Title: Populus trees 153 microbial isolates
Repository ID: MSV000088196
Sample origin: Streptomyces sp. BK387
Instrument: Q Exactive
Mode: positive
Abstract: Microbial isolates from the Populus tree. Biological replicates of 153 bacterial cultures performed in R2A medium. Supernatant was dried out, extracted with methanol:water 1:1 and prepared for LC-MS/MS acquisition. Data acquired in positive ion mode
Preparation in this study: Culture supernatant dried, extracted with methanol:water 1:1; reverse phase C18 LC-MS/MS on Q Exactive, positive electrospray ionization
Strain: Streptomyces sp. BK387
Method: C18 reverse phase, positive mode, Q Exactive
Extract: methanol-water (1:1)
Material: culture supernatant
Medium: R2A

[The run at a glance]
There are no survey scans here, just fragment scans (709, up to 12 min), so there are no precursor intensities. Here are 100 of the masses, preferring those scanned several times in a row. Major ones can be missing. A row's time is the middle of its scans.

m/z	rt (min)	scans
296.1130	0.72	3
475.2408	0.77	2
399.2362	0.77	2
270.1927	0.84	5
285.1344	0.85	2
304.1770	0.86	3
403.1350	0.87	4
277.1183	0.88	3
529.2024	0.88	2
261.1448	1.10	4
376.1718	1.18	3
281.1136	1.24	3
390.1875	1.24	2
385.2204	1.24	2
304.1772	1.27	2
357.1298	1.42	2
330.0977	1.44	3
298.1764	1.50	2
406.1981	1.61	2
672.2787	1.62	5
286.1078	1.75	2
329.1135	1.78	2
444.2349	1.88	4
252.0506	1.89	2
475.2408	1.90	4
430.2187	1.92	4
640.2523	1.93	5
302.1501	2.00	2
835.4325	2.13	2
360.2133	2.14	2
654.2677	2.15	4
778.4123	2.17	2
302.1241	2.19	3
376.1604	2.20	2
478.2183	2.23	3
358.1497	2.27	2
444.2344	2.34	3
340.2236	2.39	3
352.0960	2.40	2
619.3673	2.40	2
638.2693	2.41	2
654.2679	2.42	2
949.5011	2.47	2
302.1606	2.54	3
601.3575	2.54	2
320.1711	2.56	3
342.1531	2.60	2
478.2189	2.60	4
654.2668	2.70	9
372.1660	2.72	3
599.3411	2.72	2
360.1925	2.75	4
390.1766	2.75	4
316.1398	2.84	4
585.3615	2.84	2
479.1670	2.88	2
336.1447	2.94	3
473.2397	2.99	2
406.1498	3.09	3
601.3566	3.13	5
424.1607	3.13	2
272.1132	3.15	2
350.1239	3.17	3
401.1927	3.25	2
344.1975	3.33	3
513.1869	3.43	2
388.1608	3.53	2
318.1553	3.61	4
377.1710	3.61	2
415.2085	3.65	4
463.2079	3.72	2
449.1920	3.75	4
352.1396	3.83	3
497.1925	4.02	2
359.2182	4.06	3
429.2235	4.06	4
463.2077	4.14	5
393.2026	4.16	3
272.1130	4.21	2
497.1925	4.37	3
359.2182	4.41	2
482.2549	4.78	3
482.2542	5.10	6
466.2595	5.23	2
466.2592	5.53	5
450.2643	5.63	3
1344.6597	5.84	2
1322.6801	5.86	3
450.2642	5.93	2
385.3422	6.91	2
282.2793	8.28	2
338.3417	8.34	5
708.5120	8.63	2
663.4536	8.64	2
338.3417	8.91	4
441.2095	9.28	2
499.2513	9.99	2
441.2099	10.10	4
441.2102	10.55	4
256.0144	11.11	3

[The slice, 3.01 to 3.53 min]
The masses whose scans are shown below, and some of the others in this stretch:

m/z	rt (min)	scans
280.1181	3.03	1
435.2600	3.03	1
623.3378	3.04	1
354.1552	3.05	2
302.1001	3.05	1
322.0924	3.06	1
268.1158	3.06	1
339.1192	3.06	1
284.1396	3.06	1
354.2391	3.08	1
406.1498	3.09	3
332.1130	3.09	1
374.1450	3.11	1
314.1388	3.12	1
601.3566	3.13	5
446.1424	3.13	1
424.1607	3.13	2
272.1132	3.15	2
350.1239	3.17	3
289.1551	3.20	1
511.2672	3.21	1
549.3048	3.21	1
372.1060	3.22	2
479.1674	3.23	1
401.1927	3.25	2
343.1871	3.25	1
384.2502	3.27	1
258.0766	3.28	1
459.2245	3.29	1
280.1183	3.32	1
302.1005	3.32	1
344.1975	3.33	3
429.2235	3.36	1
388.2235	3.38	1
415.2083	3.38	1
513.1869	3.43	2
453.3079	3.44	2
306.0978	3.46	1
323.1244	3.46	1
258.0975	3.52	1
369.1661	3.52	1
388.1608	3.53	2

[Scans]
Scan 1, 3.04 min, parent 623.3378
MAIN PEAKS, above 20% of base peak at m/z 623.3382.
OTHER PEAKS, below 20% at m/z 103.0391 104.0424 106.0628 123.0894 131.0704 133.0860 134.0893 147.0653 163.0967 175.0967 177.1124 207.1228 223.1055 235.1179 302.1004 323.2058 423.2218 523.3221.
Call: C27H48N6NaO9+; most likely C27H48N6O9 as [M+Na]+. No structure assigned. Confidence 0.95.
Chance of each structure for C27H48N6O9 [M+Na]+: deferrioxamine E, O=C1CCC(O)=NCCCCCN(O)C(=O)CCC(O)=NCCCCCN(O)C(=O)CCC(O)=NCCCCCN1O: 0.24; not listed: 0.76

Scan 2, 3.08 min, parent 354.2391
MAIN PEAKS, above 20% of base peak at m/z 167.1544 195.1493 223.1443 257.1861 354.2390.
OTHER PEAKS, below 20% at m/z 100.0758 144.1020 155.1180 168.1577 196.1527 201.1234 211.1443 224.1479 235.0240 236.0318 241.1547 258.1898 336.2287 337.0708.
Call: C18H32N3O4+; most likely C18H31N3O4 as [M+H]+. No structure assigned. Confidence 0.92. Class: Carboxylic acids and derivatives.

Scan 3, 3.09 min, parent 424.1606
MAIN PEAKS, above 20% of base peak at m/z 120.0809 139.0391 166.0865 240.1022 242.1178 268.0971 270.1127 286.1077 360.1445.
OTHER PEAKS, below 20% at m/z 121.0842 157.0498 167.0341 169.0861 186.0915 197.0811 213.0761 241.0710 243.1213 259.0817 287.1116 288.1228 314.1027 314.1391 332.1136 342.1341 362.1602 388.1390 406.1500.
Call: The ion is C20H26NO9+. Confidence 1.00. Class: Carboxylic acids and derivatives.

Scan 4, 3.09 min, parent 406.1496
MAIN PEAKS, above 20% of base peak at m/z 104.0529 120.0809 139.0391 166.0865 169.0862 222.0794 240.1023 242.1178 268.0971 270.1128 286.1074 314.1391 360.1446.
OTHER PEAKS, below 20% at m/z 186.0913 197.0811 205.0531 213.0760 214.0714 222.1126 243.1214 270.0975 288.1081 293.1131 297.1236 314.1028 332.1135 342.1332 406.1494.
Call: The ion is C20H24NO8+. Confidence 0.99. Class: Carboxylic acids and derivatives.

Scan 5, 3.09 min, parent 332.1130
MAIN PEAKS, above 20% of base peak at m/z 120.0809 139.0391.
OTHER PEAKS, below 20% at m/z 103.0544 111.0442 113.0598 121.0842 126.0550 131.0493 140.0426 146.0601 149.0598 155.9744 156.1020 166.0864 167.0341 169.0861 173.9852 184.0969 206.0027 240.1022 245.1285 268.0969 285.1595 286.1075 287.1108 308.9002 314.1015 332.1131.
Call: Level 3: related to the [M+H]+ ion of EiM07-17378, O=C(COc1ccc2c3c(c(=O)oc2c1)CCCC3)NCC(=O)NC(Cc1ccccc1)C(=O)O, with -C9H9NO (-147.0684 Da). So [M+H]+ of C17H17NO6. The scaffold is a hypothesis.

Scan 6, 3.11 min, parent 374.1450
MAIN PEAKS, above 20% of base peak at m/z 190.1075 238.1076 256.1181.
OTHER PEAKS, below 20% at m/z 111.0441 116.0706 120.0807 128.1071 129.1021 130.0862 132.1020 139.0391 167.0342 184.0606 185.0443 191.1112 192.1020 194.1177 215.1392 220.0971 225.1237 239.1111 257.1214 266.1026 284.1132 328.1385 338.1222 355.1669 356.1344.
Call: Tentative composition C16H24NO9+. Confidence 0.86.

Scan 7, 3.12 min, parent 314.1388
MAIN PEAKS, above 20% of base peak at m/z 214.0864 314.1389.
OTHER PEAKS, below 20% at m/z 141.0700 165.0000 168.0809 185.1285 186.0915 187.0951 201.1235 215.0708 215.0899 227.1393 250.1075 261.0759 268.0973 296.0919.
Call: Tentative composition C18H20NO4+. Confidence 0.82.

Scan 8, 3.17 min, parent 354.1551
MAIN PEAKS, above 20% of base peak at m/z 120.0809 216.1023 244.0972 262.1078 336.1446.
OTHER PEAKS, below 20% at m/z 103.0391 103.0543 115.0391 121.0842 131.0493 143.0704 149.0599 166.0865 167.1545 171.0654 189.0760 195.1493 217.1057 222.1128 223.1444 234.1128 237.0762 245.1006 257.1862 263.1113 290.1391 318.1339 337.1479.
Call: C17H24NO7+; most likely C17H23NO7 as [M+H]+. No structure assigned. Confidence 1.00. Class: Carboxylic acids and derivatives.

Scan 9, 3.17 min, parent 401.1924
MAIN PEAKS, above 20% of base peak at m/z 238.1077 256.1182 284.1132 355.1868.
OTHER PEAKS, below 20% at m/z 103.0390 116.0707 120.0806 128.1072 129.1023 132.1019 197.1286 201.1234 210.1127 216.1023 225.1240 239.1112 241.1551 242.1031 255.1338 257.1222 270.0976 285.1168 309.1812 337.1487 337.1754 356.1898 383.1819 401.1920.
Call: C18H29N2O8+; most likely C18H28N2O8 as [M+H]+. No structure assigned. Confidence 0.87.

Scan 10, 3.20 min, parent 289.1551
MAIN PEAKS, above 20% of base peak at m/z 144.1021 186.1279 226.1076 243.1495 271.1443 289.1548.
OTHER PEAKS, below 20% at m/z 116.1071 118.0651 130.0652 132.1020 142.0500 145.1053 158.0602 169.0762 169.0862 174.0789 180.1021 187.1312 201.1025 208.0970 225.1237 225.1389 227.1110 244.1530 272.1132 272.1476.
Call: The ion is C16H21N2O3+. Confidence 1.00. Class: Carboxylic acids and derivatives.

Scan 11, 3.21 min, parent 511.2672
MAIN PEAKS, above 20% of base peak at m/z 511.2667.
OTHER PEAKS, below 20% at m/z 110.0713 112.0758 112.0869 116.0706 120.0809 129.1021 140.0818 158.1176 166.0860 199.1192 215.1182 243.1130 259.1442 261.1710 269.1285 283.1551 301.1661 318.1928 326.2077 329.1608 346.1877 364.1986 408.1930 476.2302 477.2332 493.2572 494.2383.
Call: C26H35N6O5+; most likely C26H34N6O5 as [M+H]+. No structure assigned. Confidence 0.99. Class: Polypeptides.

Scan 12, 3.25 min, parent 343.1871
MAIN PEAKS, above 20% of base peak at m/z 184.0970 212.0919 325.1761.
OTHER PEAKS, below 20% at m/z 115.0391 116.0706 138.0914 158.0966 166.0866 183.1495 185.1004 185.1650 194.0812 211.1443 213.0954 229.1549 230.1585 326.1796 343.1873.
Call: C16H27N2O6+; most likely C16H26N2O6 as [M+H]+. No structure assigned. Confidence 0.99.
Chance of each structure for C16H26N2O6 [M+H]+: CCC(C)C(NC(=O)C1CCCN1C(=O)CCCC(=O)O)C(=O)O (in silico): 0.07; CC(C)CC(NC(=O)C1CCCN1C(=O)CCCC(=O)O)C(=O)O (in silico): 0.05; not listed: 0.88

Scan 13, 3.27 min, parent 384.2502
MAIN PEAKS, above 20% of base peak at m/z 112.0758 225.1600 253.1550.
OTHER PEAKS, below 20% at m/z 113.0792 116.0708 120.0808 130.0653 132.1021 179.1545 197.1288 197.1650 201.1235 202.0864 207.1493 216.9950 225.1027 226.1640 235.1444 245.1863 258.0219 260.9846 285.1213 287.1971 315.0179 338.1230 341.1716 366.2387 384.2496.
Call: C19H34N3O5+; most likely C19H33N3O5 as [M+H]+. No structure assigned. Confidence 0.98.

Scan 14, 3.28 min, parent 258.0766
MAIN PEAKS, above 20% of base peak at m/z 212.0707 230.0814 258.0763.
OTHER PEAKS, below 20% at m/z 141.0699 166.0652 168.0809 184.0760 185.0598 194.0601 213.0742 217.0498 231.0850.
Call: C14H12NO4+; most likely C14H11NO4 as [M+H]+. No structure assigned. Confidence 1.00.

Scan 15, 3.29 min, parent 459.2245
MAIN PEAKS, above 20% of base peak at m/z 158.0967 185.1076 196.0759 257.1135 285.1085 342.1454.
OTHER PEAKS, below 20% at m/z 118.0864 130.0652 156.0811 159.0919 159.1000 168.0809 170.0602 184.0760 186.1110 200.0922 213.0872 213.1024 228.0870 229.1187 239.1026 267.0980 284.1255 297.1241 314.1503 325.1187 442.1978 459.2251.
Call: C23H31N4O6+; most likely C23H30N4O6 as [M+H]+. No structure assigned. Confidence 1.00. Class: Carboxylic acids and derivatives.

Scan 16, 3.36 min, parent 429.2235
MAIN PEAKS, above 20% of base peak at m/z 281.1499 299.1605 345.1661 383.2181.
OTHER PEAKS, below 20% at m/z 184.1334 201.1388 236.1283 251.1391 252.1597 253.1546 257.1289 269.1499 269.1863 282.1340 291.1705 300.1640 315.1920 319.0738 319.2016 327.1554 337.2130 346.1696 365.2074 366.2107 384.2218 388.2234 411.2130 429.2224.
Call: C20H33N2O8+; most likely C20H32N2O8 as [M+H]+. No structure assigned. Confidence 0.89. Class: Carboxylic acids and derivatives.

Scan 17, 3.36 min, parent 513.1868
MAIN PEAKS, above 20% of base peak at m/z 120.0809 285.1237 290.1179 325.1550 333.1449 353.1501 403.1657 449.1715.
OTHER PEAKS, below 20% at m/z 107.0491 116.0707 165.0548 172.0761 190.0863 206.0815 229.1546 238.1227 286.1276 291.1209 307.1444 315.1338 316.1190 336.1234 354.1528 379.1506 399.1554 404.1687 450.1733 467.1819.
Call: C26H29N2O9+; most likely C26H28N2O9 as [M+H]+. No structure assigned. Confidence 0.96. Class: Carboxylic acids and derivatives.

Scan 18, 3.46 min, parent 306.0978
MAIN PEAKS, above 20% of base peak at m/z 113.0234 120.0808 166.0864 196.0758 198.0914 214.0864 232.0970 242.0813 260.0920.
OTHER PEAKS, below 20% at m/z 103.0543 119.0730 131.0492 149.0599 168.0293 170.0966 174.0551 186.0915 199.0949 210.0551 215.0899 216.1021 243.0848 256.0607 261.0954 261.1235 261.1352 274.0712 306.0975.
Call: The ion is C15H16NO6+. Confidence 1.00. Class: Carboxylic acids and derivatives.

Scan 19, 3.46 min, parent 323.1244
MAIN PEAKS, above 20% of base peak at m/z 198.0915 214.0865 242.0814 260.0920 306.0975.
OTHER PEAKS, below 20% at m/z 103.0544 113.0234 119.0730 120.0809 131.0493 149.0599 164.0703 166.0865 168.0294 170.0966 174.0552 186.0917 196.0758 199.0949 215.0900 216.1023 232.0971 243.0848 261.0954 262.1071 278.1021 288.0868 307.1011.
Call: C15H19N2O6+; most likely C15H15NO6 as [M+NH4]+. No structure assigned. Confidence 0.98. Class: Carboxylic acids and derivatives.

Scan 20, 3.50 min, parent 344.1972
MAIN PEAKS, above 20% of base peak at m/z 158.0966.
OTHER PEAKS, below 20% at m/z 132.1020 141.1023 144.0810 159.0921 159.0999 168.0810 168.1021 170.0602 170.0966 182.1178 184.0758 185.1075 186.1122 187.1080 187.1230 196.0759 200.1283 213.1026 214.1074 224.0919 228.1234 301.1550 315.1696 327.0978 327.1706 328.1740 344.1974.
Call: C19H26N3O3+; most likely C19H25N3O3 as [M+H]+. No structure assigned. Confidence 0.98. Class: Carboxylic acids and derivatives.
Chance of each structure for C19H25N3O3 [M+H]+: CCC(C)C(NC(=O)C1Cc2c([nH]c3ccccc23)C(C)N1)C(=O)O (in silico): 0.11; CC(C)CC(NC(=O)C1Cc2c([nH]c3ccccc23)C(C)N1)C(=O)O (in silico): 0.03; not listed: 0.86

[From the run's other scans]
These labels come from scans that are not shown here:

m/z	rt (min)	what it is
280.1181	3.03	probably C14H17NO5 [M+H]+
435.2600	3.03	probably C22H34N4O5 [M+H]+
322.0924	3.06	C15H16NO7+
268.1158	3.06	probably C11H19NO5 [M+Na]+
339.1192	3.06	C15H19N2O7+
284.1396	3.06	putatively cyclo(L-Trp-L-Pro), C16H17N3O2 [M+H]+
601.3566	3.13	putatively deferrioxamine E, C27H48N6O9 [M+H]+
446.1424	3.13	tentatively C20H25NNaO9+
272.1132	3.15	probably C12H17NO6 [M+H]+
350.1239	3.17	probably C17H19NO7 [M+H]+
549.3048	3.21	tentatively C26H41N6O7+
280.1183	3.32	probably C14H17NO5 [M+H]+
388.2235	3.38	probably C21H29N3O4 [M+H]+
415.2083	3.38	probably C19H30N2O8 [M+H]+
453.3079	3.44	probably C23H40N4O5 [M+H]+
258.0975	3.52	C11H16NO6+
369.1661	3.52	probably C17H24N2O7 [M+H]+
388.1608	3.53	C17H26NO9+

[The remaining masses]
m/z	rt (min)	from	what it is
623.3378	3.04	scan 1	probably C27H48N6O9 [M+Na]+
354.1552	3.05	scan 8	probably C17H23NO7 [M+H]+
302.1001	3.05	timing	probably [M+Na]+ of the molecule that gives 280.1181 (C14H17NO5)
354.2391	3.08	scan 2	probably C18H31N3O4 [M+H]+
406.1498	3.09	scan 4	C20H24NO8+
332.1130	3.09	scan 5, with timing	probably [M+H-H2O]+ of the molecule that gives 350.1239 (C17H19NO7)
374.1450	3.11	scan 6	tentatively C16H24NO9+
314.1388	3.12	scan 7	tentatively C18H20NO4+
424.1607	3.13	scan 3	C20H26NO9+
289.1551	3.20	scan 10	C16H21N2O3+
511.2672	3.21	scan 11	probably C26H34N6O5 [M+H]+
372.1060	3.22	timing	probably [M+Na]+ of the molecule that gives 350.1239 (C17H19NO7)
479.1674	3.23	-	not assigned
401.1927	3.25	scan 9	probably C18H28N2O8 [M+H]+
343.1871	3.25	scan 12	probably C16H26N2O6 [M+H]+
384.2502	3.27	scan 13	probably C19H33N3O5 [M+H]+
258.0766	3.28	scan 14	probably C14H11NO4 [M+H]+
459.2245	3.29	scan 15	probably C23H30N4O6 [M+H]+
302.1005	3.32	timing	probably [M+Na]+ of the molecule that gives 280.1183 (C14H17NO5)
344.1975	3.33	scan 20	probably C19H25N3O3 [M+H]+
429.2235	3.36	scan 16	probably C20H32N2O8 [M+H]+
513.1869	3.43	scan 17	probably C26H28N2O9 [M+H]+
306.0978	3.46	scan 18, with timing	probably [M+H]+ of the molecule that gives 323.1244 (C15H15NO6)
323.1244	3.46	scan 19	probably C15H15NO6 [M+NH4]+

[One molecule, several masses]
- At 3.03 min, 2 masses probably come from one molecule, C14H17NO5: 280.1181 [M+H]+ and 302.1001 [M+Na]+.
- At 3.17 min, 3 masses probably come from one molecule, C17H19NO7: 350.1239 [M+H]+, 372.1060 [M+Na]+ and 332.1130 [M+H-H2O]+.
- At 3.32 min, 2 masses probably come from one molecule, C14H17NO5: 280.1183 [M+H]+ and 302.1005 [M+Na]+.
- At 3.46 min, 2 masses probably come from one molecule, C15H15NO6: 323.1244 [M+NH4]+ and 306.0978 [M+H]+.